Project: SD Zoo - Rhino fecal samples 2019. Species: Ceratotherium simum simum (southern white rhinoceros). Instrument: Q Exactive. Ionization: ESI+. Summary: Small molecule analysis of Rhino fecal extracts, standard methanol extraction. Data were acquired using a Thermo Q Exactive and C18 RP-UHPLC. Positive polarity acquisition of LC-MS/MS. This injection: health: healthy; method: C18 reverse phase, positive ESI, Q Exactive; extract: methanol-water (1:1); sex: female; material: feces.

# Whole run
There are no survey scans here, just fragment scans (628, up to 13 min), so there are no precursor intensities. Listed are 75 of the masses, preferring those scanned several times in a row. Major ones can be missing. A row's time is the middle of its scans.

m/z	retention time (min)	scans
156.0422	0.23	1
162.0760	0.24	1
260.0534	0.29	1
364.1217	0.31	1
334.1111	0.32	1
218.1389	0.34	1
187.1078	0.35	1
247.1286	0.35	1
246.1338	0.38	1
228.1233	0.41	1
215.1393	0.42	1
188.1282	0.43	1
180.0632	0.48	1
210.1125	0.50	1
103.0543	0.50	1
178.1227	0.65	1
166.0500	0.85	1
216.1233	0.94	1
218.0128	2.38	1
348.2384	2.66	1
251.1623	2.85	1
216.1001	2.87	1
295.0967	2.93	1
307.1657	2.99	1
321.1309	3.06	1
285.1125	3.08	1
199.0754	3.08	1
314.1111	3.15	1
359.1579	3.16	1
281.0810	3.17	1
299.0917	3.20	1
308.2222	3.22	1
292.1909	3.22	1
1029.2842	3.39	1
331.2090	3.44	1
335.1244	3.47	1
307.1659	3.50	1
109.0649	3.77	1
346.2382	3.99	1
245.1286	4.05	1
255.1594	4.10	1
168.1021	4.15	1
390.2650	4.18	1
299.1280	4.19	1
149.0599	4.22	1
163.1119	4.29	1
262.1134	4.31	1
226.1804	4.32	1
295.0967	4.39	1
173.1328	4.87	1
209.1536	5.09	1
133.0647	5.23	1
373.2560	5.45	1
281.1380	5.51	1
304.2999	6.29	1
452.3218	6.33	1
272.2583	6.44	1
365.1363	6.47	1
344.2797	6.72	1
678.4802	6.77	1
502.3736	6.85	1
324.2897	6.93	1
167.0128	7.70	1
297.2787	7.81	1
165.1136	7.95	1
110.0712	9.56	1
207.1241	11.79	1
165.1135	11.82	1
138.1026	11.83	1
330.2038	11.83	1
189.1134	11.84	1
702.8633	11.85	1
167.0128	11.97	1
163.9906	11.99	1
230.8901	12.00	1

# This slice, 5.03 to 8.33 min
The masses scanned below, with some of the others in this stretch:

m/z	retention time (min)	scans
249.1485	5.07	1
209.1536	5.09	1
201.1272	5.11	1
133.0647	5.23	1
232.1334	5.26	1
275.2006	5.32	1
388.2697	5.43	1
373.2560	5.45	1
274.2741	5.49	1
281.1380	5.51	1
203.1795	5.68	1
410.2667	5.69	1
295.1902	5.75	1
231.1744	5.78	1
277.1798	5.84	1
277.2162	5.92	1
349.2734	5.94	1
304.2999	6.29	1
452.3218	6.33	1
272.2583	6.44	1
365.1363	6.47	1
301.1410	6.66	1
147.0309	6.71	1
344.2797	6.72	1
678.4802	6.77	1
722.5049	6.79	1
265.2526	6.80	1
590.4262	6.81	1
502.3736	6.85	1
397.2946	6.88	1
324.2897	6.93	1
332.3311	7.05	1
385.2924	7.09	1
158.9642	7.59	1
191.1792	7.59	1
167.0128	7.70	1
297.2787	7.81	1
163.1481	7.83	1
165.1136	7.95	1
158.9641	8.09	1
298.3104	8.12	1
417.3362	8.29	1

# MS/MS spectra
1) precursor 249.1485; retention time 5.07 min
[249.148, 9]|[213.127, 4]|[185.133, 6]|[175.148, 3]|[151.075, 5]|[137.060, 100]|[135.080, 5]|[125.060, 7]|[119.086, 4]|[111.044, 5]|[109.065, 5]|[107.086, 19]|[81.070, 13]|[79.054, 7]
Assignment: Ion formula C15H21O3+; adduct and structure open. (p = 1.00).
Annotated peaks: 249.148 C15H21O3+ (precursor); 213.127 C15H17O+ loss of 2 H2O; 185.133 C14H17+ loss of CH2O2 + H2O; 151.075 C9H11O2+ loss of C6H10O; 137.060 C8H9O2+ loss of C7H12O; 135.080 C9H11O+ loss of C6H10O2; 125.060 C7H9O2+ loss of C8H12O; 111.044 C6H7O2+ loss of C9H14O; 109.065 C7H9O+ loss of C8H12O2; 107.086 C8H11+ loss of C7H10O3; 81.070 C6H9+ loss of C9H12O3; 79.054 C6H7+ loss of C9H14O3

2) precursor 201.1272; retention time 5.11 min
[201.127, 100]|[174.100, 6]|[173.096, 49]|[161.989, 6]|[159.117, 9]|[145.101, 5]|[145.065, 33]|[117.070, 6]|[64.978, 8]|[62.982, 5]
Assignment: Ion formula C14H17O+; adduct and structure open. (p = 1.00).
Ranked candidates for C14H18O2 [M+H-H2O]+: 9% 3-(4-ethoxyphenyl)cyclohex-2-en-1-ol, CCOc1ccc(C2=CC(O)CCC2)cc1; 5% cyclopenten-1-yl-(4-ethoxyphenyl)methanol, CCOc1ccc(C(O)C2=CCCC2)cc1; 3% 6-(4-ethoxyphenyl)bicyclo[3.1.0]hexan-6-ol, CCOc1ccc(C2(O)C3CCCC32)cc1; 3% 1-(4-ethoxyphenyl)cyclohex-2-en-1-ol, CCOc1ccc(C2(O)C=CCCC2)cc1; 80% other
Annotated peaks: 201.127 C14H17O+ (precursor); 173.096 C12H13O+ loss of C2H4; 159.117 C12H15+ loss of C2H2O; 145.101 C11H13+ loss of C3H4O; 145.065 C10H9O+ loss of C4H8; 117.070 C9H9+ loss of C5H8O

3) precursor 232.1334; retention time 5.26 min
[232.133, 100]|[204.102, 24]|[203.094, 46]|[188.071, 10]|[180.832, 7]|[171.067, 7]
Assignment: Likely formula C14H17NO2 ([M+H]+, ion C14H18NO2+). (p = 0.95).
Ranked candidates: 41% 7-Diethylamino-4-methylcoumarin, CCN(CC)c1ccc2c(C)cc(=O)oc2c1 as [M+H]+; 23% CCCN1CCOC2c3cc(O)ccc3OCC21 as [M+H-H2O]+; 36% other
Annotated peaks: 232.133 C14H18NO2+ (precursor); 204.102 C12H14NO2+ loss of C2H4; 203.094 C12H13NO2+•; 188.071 C11H10NO2+ loss of C3H8; 171.067 C11H9NO+•

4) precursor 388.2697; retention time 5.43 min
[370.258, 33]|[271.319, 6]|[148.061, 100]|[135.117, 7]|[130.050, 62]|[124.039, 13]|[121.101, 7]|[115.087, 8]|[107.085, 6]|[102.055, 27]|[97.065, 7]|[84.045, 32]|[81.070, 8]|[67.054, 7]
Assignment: Likely formula C20H37NO6 ([M+H]+, ion C20H38NO6+). (p = 0.97). Class: Carboxylic acids and derivatives.
Annotated peaks: 370.258 C20H36NO5+ loss of H2O; 148.061 C5H10NO4+; 135.117 C10H15+; 130.050 C5H8NO3+; 124.039 C6H6NO2+; 121.101 C9H13+; 107.085 C8H11+; 102.055 C4H8NO2+; 97.065 C6H9O+; 84.045 C4H6NO+; 81.070 C6H9+; 67.054 C5H7+

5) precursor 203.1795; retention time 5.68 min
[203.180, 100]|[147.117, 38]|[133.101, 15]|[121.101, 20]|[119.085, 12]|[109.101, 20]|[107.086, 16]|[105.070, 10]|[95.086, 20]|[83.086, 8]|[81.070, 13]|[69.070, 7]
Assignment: Ion formula C15H23+; adduct and structure open. (p = 1.00).
Annotated peaks: 203.180 C15H23+ (precursor); 147.117 C11H15+ loss of C4H8; 133.101 C10H13+ loss of C5H10; 121.101 C9H13+ loss of C6H10; 119.085 C9H11+ loss of C6H12; 109.101 C8H13+ loss of C7H10; 107.086 C8H11+ loss of C7H12; 105.070 C8H9+ loss of C7H14; 95.086 C7H11+ loss of C8H12; 83.086 C6H11+ loss of C9H12; 81.070 C6H9+ loss of C9H14; 69.070 C5H9+ loss of C10H14

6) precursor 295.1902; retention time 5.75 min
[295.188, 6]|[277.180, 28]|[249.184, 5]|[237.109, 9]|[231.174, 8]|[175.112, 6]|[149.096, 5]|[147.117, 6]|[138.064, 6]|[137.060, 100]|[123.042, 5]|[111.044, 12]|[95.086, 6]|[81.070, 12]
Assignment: Ion formula C17H27O4+; adduct and structure open. (p = 0.99).
Annotated peaks: 295.188 C17H27O4+ (precursor); 277.180 C17H25O3+ loss of H2O; 249.184 C16H25O2+ loss of CH2O2; 231.174 C16H23O+ loss of CH2O2 + H2O; 175.112 C12H15O+ loss of C5H12O3; 149.096 C10H13O+ loss of C7H14O3; 147.117 C11H15+ loss of C6H12O4; 137.060 C8H9O2+ loss of C9H18O2; 111.044 C6H7O2+ loss of C11H20O2; 95.086 C7H11+; 81.070 C6H9+

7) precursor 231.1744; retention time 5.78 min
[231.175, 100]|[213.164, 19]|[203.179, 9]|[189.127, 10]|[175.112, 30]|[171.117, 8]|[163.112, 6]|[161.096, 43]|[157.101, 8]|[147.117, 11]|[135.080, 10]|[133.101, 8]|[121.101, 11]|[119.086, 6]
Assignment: Ion formula C16H23O+; adduct and structure open. (p = 1.00).
Annotated peaks: 231.175 C16H23O+ (precursor); 213.164 C16H21+ loss of H2O; 203.179 C15H23+ loss of CO; 189.127 C13H17O+ loss of C3H6; 175.112 C12H15O+ loss of C4H8; 171.117 C13H15+ loss of C3H8O; 163.112 C11H15O+ loss of C5H8; 161.096 C11H13O+ loss of C5H10; 157.101 C12H13+ loss of C4H10O; 147.117 C11H15+ loss of C5H8O; 135.080 C9H11O+ loss of C7H12; 133.101 C10H13+ loss of C6H10O; 121.101 C9H13+ loss of C7H10O; 119.086 C9H11+ loss of C7H12O

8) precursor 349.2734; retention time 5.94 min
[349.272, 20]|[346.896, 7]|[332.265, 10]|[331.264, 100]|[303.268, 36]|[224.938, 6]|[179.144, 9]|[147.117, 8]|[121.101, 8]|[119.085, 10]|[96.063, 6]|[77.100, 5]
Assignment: Ion formula C22H37O3+; adduct and structure open. (p = 1.00).
Ranked candidates for C22H36O3 [M+H]+: 16% 12,15-Epoxy-13,14-dimethyleicosa-10,12,14-trienoic acid, CCCCCc1oc(C=CCCCCCCCCC(=O)O)c(C)c1C; 5% 10-(4-octylfuran-3-yl)dec-8-enoic acid, CCCCCCCCc1cocc1CC=CCCCCCCC(=O)O; 5% CC=CCCCC=CC1CCC(=O)C1CCCCCC(C)(C)C(=O)O; 4% 20-(oxiren-2-yl)icosa-17,19-dienoic acid, O=C(O)CCCCCCCCCCCCCCCC=CC=CC1=CO1; 4% CCCCCC=CCC=CC=C(O)C1CC1CCCCCCC(=O)O; 66% other
Annotated peaks: 349.272 C22H37O3+ (precursor); 331.264 C22H35O2+ loss of H2O; 303.268 C21H35O+ loss of CH2O2; 179.144 C12H19O+ loss of C10H18O2; 147.117 C11H15+; 121.101 C9H13+; 119.085 C9H11+

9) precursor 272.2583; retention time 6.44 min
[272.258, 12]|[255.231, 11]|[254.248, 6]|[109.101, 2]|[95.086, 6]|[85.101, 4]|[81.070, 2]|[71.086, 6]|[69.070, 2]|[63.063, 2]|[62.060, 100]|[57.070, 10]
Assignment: Myristoyl Ethanolamide, C16H33NO2, [M+H]+, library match (level 2). SMILES CCCCCCCCCCCCCC(=O)NCCO Chain, branch and double-bond positions are not determined.
Annotated peaks: 272.258 C16H34NO2+ (precursor); 254.248 C16H32NO+ loss of H2O; 95.086 C7H11+; 85.101 C6H13+ loss of C10H21NO2; 81.070 C6H9+; 71.086 C5H11+; 69.070 C5H9+; 62.060 C2H8NO+; 57.070 C4H9+

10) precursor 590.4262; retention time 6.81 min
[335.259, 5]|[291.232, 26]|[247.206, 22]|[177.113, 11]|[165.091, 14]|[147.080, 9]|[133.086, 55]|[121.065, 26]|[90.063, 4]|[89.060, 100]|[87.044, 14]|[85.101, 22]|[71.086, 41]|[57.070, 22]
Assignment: Likely formula C31H56O9 ([M+NH4]+, ion C31H60NO9+). (p = 0.98). Class: Phenol ethers.
Ranked candidates for C31H56O9 [M+NH4]+: 42% CCCCCCCCCc1ccc(OCCOCCOCCOCCOCCOCCOCCOCCO)cc1; 7% CCCCCCC(C)(C)c1ccc(OCCOCCOCCOCCOCCOCCOCCOCCO)cc1; 3% CCC(C)CCC(CC)c1ccc(OCCOCCOCCOCCOCCOCCOCCOCCO)cc1; 48% other
Annotated peaks: 291.232 C19H31O2+; 247.206 C17H27O+; 165.091 C10H13O2+; 147.080 C10H11O+; 121.065 C8H9O+; 87.044 C4H7O2+; 85.101 C6H13+; 71.086 C5H11+; 57.070 C4H9+

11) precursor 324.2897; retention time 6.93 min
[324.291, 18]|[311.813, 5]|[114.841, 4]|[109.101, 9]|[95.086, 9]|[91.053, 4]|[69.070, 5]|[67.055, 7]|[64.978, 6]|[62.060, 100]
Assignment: Level 3: NAE 18:2 | C20H37NO2 | [M+H]+. Double-bond position and branching are not determined.
Annotated peaks: 324.291 C20H38NO2+ (precursor); 109.101 C8H13+; 95.086 C7H11+; 91.053 C7H7+; 69.070 C5H9+; 67.055 C5H7+; 62.060 C2H8NO+

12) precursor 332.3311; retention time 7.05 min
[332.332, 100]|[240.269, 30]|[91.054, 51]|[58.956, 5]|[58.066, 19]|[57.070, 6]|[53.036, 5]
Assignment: Ion formula C23H42N+; adduct and structure open. (p = 1.00). Class: Benzene and substituted derivatives.
Annotated peaks: 332.332 C23H42N+ (precursor); 240.269 C16H34N+ loss of C7H8; 91.054 C7H7+; 58.066 C3H8N+; 57.070 C4H9+

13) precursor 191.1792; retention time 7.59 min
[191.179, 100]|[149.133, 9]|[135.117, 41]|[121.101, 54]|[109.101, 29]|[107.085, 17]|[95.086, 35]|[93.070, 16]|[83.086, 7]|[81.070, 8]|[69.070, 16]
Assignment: Ion formula C14H23+; adduct and structure open. (p = 1.00).
Annotated peaks: 191.179 C14H23+ (precursor); 149.133 C11H17+ loss of C3H6; 135.117 C10H15+ loss of C4H8; 121.101 C9H13+ loss of C5H10; 109.101 C8H13+ loss of C6H10; 107.085 C8H11+ loss of C6H12; 95.086 C7H11+ loss of C7H12; 93.070 C7H9+ loss of C7H14; 83.086 C6H11+ loss of C8H12; 81.070 C6H9+ loss of C8H14; 69.070 C5H9+ loss of C9H14

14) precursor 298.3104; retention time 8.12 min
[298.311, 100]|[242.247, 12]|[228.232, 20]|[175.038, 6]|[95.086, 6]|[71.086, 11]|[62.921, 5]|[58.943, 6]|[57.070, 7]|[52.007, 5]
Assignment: Likely formula C19H39NO ([M+H]+, ion C19H40NO+). (p = 0.94).
Annotated peaks: 298.311 C19H40NO+ (precursor); 242.247 C15H32NO+ loss of C4H8; 228.232 C14H30NO+ loss of C5H10; 95.086 C7H11+; 71.086 C5H11+; 57.070 C4H9+

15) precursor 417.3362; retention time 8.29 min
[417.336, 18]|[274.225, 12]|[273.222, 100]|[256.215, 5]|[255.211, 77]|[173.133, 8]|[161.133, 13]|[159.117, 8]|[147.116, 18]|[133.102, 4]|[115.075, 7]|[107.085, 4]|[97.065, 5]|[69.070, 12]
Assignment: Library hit: Tigogenin; C27H44O3; [M+H]+; CC1CCC2(OC1)OC1CC3C4CCC5CC(O)CCC5(C)C4CCC3(C)C1C2C. Compound class: Prenol lipids.
Annotated peaks: 417.336 C27H45O3+ (precursor); 273.222 C19H29O+ loss of C8H16O2; 255.211 C19H27+ loss of C8H18O3; 173.133 C13H17+; 161.133 C12H17+; 159.117 C12H15+; 147.116 C11H15+; 133.102 C10H13+; 115.075 C6H11O2+; 97.065 C6H9O+; 69.070 C5H9+

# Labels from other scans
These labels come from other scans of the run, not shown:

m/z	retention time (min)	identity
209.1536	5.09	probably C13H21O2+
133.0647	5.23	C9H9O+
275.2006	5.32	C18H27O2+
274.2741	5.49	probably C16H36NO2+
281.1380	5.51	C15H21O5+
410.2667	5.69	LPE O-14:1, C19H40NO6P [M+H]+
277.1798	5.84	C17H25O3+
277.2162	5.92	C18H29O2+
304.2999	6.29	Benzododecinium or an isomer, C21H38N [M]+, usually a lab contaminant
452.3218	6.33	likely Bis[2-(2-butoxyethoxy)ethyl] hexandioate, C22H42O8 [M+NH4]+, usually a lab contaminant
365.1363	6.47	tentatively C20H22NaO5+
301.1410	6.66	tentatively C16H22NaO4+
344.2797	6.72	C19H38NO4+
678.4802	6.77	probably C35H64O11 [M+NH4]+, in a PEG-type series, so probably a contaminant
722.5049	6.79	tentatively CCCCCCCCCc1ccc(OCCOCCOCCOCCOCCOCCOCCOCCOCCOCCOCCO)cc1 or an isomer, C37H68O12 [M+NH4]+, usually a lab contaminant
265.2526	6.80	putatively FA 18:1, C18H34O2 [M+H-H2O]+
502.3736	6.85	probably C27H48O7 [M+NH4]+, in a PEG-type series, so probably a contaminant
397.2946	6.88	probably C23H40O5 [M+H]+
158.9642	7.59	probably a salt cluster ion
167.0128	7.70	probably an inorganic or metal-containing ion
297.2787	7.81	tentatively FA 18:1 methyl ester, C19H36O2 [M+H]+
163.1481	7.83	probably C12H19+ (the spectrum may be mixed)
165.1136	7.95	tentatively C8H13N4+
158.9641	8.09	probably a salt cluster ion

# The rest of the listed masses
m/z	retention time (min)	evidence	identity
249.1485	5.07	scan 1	C15H21O3+
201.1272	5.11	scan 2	C14H17O+
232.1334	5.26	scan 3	probably C14H17NO2 [M+H]+
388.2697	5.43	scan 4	probably C20H37NO6 [M+H]+
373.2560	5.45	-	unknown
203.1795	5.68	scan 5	C15H23+
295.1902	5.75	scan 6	C17H27O4+
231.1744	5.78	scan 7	C16H23O+
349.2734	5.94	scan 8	C22H37O3+
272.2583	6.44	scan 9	putatively Myristoyl Ethanolamide or an isomer, C16H33NO2 [M+H]+
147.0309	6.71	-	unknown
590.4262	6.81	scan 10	probably C31H56O9 [M+NH4]+, in a PEG-type series, so probably a contaminant
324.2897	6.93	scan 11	NAE 18:2, C20H37NO2 [M+H]+
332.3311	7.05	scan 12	C23H42N+
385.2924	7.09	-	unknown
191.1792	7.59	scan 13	C14H23+
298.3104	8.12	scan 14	probably C19H39NO [M+H]+
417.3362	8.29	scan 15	putatively Tigogenin, C27H44O3 [M+H]+